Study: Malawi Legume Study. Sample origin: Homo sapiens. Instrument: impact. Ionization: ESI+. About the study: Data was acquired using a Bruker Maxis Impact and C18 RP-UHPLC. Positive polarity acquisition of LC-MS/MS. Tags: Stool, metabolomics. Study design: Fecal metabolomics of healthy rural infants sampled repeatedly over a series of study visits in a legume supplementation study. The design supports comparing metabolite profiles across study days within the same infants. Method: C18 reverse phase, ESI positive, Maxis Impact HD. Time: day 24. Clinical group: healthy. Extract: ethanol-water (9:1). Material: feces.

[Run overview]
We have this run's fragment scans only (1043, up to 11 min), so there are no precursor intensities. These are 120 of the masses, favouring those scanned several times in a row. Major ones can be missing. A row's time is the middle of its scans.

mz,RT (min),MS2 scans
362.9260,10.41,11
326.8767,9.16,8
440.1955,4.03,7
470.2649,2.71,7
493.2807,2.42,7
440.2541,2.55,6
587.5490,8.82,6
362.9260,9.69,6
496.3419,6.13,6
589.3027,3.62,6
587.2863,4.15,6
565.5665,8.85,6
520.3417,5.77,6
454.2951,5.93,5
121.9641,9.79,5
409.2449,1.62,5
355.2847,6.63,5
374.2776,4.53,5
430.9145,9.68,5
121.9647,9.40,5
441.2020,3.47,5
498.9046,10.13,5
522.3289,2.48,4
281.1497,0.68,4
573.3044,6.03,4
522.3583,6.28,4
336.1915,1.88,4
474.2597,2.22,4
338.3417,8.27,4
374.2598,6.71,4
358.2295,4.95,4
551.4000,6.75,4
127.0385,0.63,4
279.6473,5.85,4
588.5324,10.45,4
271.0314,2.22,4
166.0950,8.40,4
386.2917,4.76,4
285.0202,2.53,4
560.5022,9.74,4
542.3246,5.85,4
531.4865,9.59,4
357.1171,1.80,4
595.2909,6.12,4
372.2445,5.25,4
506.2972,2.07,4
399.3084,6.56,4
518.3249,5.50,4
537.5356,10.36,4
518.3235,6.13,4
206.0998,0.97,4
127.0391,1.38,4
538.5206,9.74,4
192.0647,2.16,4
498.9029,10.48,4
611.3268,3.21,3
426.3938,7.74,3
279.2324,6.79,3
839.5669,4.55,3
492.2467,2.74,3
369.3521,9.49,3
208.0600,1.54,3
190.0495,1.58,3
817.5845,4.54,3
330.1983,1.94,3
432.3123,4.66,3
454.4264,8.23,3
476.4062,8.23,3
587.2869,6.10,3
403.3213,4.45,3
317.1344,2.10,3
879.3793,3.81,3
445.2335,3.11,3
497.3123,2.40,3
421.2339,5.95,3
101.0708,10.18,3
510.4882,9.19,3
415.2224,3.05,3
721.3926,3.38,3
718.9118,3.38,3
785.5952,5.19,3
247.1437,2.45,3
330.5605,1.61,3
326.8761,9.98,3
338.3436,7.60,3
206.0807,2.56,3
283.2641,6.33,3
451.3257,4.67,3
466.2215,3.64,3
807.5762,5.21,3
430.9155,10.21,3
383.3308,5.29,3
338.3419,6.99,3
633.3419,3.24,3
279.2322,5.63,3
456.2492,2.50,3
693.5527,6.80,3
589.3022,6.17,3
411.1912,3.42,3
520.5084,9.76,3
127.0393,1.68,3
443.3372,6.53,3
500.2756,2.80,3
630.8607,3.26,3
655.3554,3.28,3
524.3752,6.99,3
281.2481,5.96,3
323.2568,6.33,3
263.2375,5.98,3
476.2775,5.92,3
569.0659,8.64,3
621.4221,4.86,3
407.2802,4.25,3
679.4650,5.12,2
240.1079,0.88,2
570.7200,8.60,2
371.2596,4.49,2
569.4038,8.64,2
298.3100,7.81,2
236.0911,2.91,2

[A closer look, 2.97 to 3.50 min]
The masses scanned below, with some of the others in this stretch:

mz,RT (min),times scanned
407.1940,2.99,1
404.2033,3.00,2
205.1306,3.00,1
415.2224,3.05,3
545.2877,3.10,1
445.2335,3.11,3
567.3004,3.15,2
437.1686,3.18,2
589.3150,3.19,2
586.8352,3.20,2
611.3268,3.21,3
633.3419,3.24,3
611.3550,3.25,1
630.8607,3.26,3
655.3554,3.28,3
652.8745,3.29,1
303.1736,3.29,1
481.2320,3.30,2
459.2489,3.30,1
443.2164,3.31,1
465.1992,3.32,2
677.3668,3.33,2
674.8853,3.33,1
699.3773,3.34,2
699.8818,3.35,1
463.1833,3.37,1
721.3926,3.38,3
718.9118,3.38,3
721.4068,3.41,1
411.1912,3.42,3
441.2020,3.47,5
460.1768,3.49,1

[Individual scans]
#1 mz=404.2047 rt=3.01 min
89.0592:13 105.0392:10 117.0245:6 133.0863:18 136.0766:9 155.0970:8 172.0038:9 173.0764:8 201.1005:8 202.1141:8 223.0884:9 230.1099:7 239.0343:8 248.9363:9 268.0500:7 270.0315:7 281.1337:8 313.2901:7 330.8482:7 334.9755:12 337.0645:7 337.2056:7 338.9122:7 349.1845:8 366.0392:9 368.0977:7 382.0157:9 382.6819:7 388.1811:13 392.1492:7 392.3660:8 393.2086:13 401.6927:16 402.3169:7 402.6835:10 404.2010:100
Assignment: Tentative composition C20H31NNaO6+. This ion alone may not settle the call.

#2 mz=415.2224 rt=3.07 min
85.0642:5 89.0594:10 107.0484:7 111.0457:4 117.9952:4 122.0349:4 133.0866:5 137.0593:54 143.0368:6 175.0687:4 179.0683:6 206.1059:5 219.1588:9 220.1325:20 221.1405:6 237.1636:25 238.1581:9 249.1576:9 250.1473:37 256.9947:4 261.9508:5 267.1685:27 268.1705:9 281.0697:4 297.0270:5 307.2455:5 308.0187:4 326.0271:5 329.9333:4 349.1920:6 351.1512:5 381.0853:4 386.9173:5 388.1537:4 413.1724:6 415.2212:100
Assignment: Likely formula C23H30N2O5 ([M+H]+, ion C23H31N2O5+). Likely class: Phenols. This scan alone may not settle the call.
Ranked candidates for C23H30N2O5 [M+H]+: COc1cc(CCC(=O)NCCCCNC(=O)CCc2ccc(O)cc2)ccc1O (in silico) (18%); something else (82%)
Assigned peaks: 85.0642 C5H9O+; 107.0484 C7H7O+; 137.0593 C8H9O2+; 219.1588 C11H23O4+; 220.1325 C13H18NO2+; 237.1636 C18H21+; 238.1581 C17H20N+; 267.1685 C14H23N2O3+; 349.1920 C22H25N2O2+; 415.2212 C23H31N2O5+ precursor

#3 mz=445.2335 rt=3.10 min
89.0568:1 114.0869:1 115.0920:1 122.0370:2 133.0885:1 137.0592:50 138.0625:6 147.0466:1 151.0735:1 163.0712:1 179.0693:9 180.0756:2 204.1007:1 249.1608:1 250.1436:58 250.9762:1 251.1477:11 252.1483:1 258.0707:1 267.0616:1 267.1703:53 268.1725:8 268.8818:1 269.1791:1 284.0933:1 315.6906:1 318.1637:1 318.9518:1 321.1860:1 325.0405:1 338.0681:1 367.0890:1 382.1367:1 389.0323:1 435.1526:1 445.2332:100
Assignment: Tentatively JBIR-94, COc1cc(CCC(=O)NCCCCNC(=O)CCc2ccc(O)c(OC)c2)ccc1O (C24H32N2O6, [M+H]+).
Ranked candidates for C24H32N2O6 [M+H]+: JBIR-94, COc1cc(CCC(=O)NCCCCNC(=O)CCc2ccc(O)c(OC)c2)ccc1O (67%); something else (33%)
Assigned peaks: 137.0592 C8H9O2+; 179.0693 C10H11O3+; 250.1436 C14H20NO3+; 267.1703 C14H23N2O3+; 445.2332 C24H33N2O6+ precursor

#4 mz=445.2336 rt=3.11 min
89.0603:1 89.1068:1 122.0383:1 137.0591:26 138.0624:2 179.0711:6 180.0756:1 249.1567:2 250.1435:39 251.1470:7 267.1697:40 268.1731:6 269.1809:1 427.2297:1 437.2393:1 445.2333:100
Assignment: Tentatively JBIR-94, COc1cc(CCC(=O)NCCCCNC(=O)CCc2ccc(O)c(OC)c2)ccc1O (C24H32N2O6, [M+H]+). Likely class: Phenols.
Ranked candidates for C24H32N2O6 [M+H]+: JBIR-94, COc1cc(CCC(=O)NCCCCNC(=O)CCc2ccc(O)c(OC)c2)ccc1O (67%); something else (33%)
Assigned peaks: 137.0591 C8H9O2+; 179.0711 C10H11O3+; 250.1435 C14H20NO3+; 267.1697 C14H23N2O3+; 445.2333 C24H33N2O6+ precursor

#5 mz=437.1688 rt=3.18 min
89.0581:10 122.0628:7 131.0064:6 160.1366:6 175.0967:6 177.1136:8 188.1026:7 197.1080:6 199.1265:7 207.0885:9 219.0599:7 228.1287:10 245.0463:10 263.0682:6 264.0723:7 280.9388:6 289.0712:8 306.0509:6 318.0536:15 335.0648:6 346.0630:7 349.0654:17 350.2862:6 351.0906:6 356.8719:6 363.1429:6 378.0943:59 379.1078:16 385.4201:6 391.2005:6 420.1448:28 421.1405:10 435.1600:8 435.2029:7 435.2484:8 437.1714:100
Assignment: Tentative composition C24H25N2O6+. This scan alone may not settle the call.

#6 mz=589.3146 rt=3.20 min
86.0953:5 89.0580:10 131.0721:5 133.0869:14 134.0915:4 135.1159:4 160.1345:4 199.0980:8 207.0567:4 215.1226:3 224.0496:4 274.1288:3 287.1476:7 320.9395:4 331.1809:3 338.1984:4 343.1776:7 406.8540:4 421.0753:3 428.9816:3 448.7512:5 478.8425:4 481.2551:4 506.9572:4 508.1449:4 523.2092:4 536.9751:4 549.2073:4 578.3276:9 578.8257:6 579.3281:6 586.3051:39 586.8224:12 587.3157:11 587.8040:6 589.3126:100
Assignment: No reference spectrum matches. No confident formula. By mass alone: 160.1345 C8H18NO2+, 86.0953 C5H12N+.

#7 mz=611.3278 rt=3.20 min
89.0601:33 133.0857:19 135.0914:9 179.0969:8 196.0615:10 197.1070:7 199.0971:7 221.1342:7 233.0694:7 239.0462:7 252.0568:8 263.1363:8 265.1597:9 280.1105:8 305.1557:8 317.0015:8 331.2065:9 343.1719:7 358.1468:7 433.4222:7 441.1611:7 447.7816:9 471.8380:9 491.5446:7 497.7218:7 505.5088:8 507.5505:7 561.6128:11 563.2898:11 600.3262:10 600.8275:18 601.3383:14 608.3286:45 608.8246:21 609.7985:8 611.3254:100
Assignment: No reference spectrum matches. No confident formula. By mass alone: 135.0914 C8H11N2+, 89.0601 C4H9O2+. Often a marker: 89.0601 (polyethylene glycol unit); isomers are possible.

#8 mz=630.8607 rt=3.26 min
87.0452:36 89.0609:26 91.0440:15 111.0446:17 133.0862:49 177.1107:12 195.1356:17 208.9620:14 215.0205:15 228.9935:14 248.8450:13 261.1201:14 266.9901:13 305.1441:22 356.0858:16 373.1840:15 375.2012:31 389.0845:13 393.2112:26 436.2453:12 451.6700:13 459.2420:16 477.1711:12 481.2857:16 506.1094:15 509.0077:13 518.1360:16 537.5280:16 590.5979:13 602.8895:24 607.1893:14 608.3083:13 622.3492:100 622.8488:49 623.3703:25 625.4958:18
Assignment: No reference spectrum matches. No confident formula. By mass alone: 89.0609 C4H9O2+, 87.0452 C4H7O2+. Often a marker: 89.0609 (polyethylene glycol unit); isomers are possible.

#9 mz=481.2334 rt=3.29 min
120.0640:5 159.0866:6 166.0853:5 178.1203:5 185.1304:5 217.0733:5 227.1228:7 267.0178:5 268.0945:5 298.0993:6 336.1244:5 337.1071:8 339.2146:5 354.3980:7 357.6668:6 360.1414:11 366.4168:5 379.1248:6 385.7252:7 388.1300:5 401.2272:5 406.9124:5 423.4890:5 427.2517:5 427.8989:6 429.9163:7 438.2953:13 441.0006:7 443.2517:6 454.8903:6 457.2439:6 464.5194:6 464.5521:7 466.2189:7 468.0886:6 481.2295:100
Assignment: Tentative composition C25H34N2NaO6+. This ion alone may not settle the call.

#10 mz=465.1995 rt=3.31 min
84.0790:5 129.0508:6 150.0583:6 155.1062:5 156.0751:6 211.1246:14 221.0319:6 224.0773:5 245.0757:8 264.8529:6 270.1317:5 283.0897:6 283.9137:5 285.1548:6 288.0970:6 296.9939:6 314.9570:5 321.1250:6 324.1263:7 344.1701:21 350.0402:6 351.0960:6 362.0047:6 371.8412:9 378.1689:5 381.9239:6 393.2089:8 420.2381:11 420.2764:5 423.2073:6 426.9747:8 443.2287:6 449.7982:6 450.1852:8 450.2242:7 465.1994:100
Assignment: Ion formula C24H30N2NaO6+; adduct and structure open. This ion alone may not settle the call.

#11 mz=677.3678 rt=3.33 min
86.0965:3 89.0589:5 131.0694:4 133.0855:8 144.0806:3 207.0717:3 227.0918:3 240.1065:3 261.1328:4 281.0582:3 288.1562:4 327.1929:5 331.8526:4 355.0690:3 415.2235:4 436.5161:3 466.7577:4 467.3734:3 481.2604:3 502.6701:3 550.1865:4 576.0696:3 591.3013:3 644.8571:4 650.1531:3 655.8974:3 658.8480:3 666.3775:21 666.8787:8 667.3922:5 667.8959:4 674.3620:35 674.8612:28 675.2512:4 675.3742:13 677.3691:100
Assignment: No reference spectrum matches. No confident formula. By mass alone: 144.0806 C10H10N+, 89.0589 C4H9O2+, 86.0965 C5H12N+.

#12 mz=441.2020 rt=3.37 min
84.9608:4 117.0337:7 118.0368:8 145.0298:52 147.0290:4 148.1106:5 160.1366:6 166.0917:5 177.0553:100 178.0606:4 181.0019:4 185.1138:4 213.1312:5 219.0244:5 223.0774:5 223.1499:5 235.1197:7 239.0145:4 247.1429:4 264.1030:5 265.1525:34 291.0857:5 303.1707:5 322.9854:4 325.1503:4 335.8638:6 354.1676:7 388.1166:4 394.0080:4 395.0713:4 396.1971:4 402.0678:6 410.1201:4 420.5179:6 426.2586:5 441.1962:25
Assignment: Tentatively Diferuloyl putrescine, COc1cc(C=CC(=O)NCCCCNC(=O)C=Cc2ccc(O)c(OC)c2)ccc1O (C24H28N2O6, [M+H]+). Likely class: Cinnamic acids and derivatives.
Ranked candidates for C24H28N2O6 [M+H]+: Diferuloyl putrescine, COc1cc(C=CC(=O)NCCCCNC(=O)C=Cc2ccc(O)c(OC)c2)ccc1O (55%); COc1cc(C=CC(=O)N(CCCCN)C(=O)C=Cc2ccc(O)c(OC)c2)ccc1O (17%); something else (28%)
Assigned peaks: 117.0337 C8H5O+; 147.0290 C5H7O5+; 177.0553 C10H9O3+; 223.1499 C17H19+; 247.1429 C14H19N2O2+; 264.1030 C17H14NO2+; 291.0857 C15H15O6+; 303.1707 C17H23N2O3+; 354.1676 C21H24NO4+

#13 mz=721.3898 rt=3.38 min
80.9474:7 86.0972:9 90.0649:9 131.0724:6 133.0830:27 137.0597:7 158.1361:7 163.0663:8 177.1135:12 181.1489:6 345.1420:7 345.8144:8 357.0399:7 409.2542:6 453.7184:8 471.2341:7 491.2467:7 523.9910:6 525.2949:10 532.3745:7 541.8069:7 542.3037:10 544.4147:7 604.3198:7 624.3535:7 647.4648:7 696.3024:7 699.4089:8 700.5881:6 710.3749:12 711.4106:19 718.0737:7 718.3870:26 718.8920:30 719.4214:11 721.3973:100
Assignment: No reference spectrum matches. No confident formula. By mass alone: 86.0972 C5H12N+. Often a marker: 86.0972 (leucine or isoleucine immonium); isomers are possible.

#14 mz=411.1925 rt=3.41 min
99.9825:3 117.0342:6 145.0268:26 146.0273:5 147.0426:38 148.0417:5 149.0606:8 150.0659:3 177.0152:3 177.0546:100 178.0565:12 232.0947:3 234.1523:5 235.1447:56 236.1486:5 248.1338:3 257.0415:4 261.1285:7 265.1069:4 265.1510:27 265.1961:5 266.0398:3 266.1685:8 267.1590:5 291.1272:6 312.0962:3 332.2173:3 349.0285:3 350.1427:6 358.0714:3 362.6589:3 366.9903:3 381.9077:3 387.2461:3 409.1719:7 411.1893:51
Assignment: Tentatively COc1cc(C=CC(=O)NCCCCNC(=O)C=Cc2ccc(O)cc2)ccc1O (C23H26N2O5, [M+H]+).
Ranked candidates for C23H26N2O5 [M+H]+: COc1cc(C=CC(=O)NCCCCNC(=O)C=Cc2ccc(O)cc2)ccc1O (70%); Coumaroyl feruloylputrescine, COc1cc(C=CC(=O)N(CCCCN)C(=O)C=Cc2ccc(O)cc2)ccc1O (4%); something else (26%)
Assigned peaks: 117.0342 C8H5O+; 149.0606 C9H9O2+; 177.0546 C10H9O3+; 235.1447 C13H19N2O2+; 261.1285 C19H17O+; 265.1961 C20H25+; 267.1590 C15H23O4+; 411.1893 C23H27N2O5+ precursor

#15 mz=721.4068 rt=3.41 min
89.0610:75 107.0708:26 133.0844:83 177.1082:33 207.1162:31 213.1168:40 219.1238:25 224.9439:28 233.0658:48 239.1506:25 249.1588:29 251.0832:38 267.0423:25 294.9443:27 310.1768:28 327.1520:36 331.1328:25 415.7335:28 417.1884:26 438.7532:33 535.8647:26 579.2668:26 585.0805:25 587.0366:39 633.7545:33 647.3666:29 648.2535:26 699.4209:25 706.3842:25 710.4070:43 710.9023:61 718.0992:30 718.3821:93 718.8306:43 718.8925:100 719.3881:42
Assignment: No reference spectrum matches. No confident formula. By mass alone: 107.0708 C4H11O3+, 89.0610 C4H9O2+. Often a marker: 89.0610 (polyethylene glycol unit); isomers are possible.

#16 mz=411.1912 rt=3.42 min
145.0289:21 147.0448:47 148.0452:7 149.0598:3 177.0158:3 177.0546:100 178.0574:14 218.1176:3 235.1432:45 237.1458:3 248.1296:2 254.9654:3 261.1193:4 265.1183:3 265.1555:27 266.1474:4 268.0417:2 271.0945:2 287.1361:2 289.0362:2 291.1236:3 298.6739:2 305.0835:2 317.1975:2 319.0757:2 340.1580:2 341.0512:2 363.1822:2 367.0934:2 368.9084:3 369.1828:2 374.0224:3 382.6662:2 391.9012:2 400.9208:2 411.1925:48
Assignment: Tentatively COc1cc(C=CC(=O)NCCCCNC(=O)C=Cc2ccc(O)cc2)ccc1O (C23H26N2O5, [M+H]+). Likely class: Cinnamic acids and derivatives.
Ranked candidates for C23H26N2O5 [M+H]+: COc1cc(C=CC(=O)NCCCCNC(=O)C=Cc2ccc(O)cc2)ccc1O (69%); Coumaroyl feruloylputrescine, COc1cc(C=CC(=O)N(CCCCN)C(=O)C=Cc2ccc(O)cc2)ccc1O (4%); something else (27%)
Assigned peaks: 145.0289 C9H5O2+; 147.0448 C9H7O2+; 177.0546 C10H9O3+; 235.1432 C13H19N2O2+; 265.1555 C14H21N2O3+; 411.1925 C23H27N2O5+ precursor

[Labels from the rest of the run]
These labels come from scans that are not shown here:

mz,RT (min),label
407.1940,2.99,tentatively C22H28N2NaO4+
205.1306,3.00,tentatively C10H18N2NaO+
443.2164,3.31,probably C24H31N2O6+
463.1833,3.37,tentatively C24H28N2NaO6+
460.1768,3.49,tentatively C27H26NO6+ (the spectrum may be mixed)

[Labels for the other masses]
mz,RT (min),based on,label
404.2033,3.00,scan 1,"tentatively C20H31NNaO6+, in a PEG-type series, so probably a contaminant"
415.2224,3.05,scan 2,probably C23H30N2O5 [M+H]+
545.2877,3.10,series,"likely a PEG-type polymer or detergent, in a series with steps of C2H4O"
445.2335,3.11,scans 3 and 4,"tentatively JBIR-94, C24H32N2O6 [M+H]+"
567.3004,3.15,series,"likely a PEG-type polymer or detergent, in a series with steps of C2H4O"
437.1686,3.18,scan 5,tentatively C24H25N2O6+
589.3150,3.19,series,"likely a PEG-type polymer or detergent, in a series with steps of C2H4O"
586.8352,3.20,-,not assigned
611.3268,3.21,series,"likely a PEG-type polymer or detergent, in a series with steps of C2H4O"
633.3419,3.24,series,"likely a PEG-type polymer or detergent, in a series with steps of C2H4O"
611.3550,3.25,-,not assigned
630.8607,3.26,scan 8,not assigned
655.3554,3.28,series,"likely a PEG-type polymer or detergent, in a series with steps of C2H4O"
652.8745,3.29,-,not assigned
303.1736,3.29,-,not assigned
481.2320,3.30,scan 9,tentatively C25H34N2NaO6+
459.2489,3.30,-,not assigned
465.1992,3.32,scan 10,probably C24H30N2NaO6+
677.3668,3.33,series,"likely a PEG-type polymer or detergent, in a series with steps of C2H4O"
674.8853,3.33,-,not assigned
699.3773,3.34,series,"likely a PEG-type polymer or detergent, in a series with steps of C2H4O"
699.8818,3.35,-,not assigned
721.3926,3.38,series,"likely a PEG-type polymer or detergent, in a series with steps of C2H4O"
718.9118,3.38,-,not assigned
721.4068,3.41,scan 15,not assigned
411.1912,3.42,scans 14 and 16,"tentatively COc1cc(C=CC(=O)NCCCCNC(=O)C=Cc2ccc(O)cc2)ccc1O, C23H26N2O5 [M+H]+"
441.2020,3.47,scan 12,"tentatively Diferuloyl putrescine, C24H28N2O6 [M+H]+"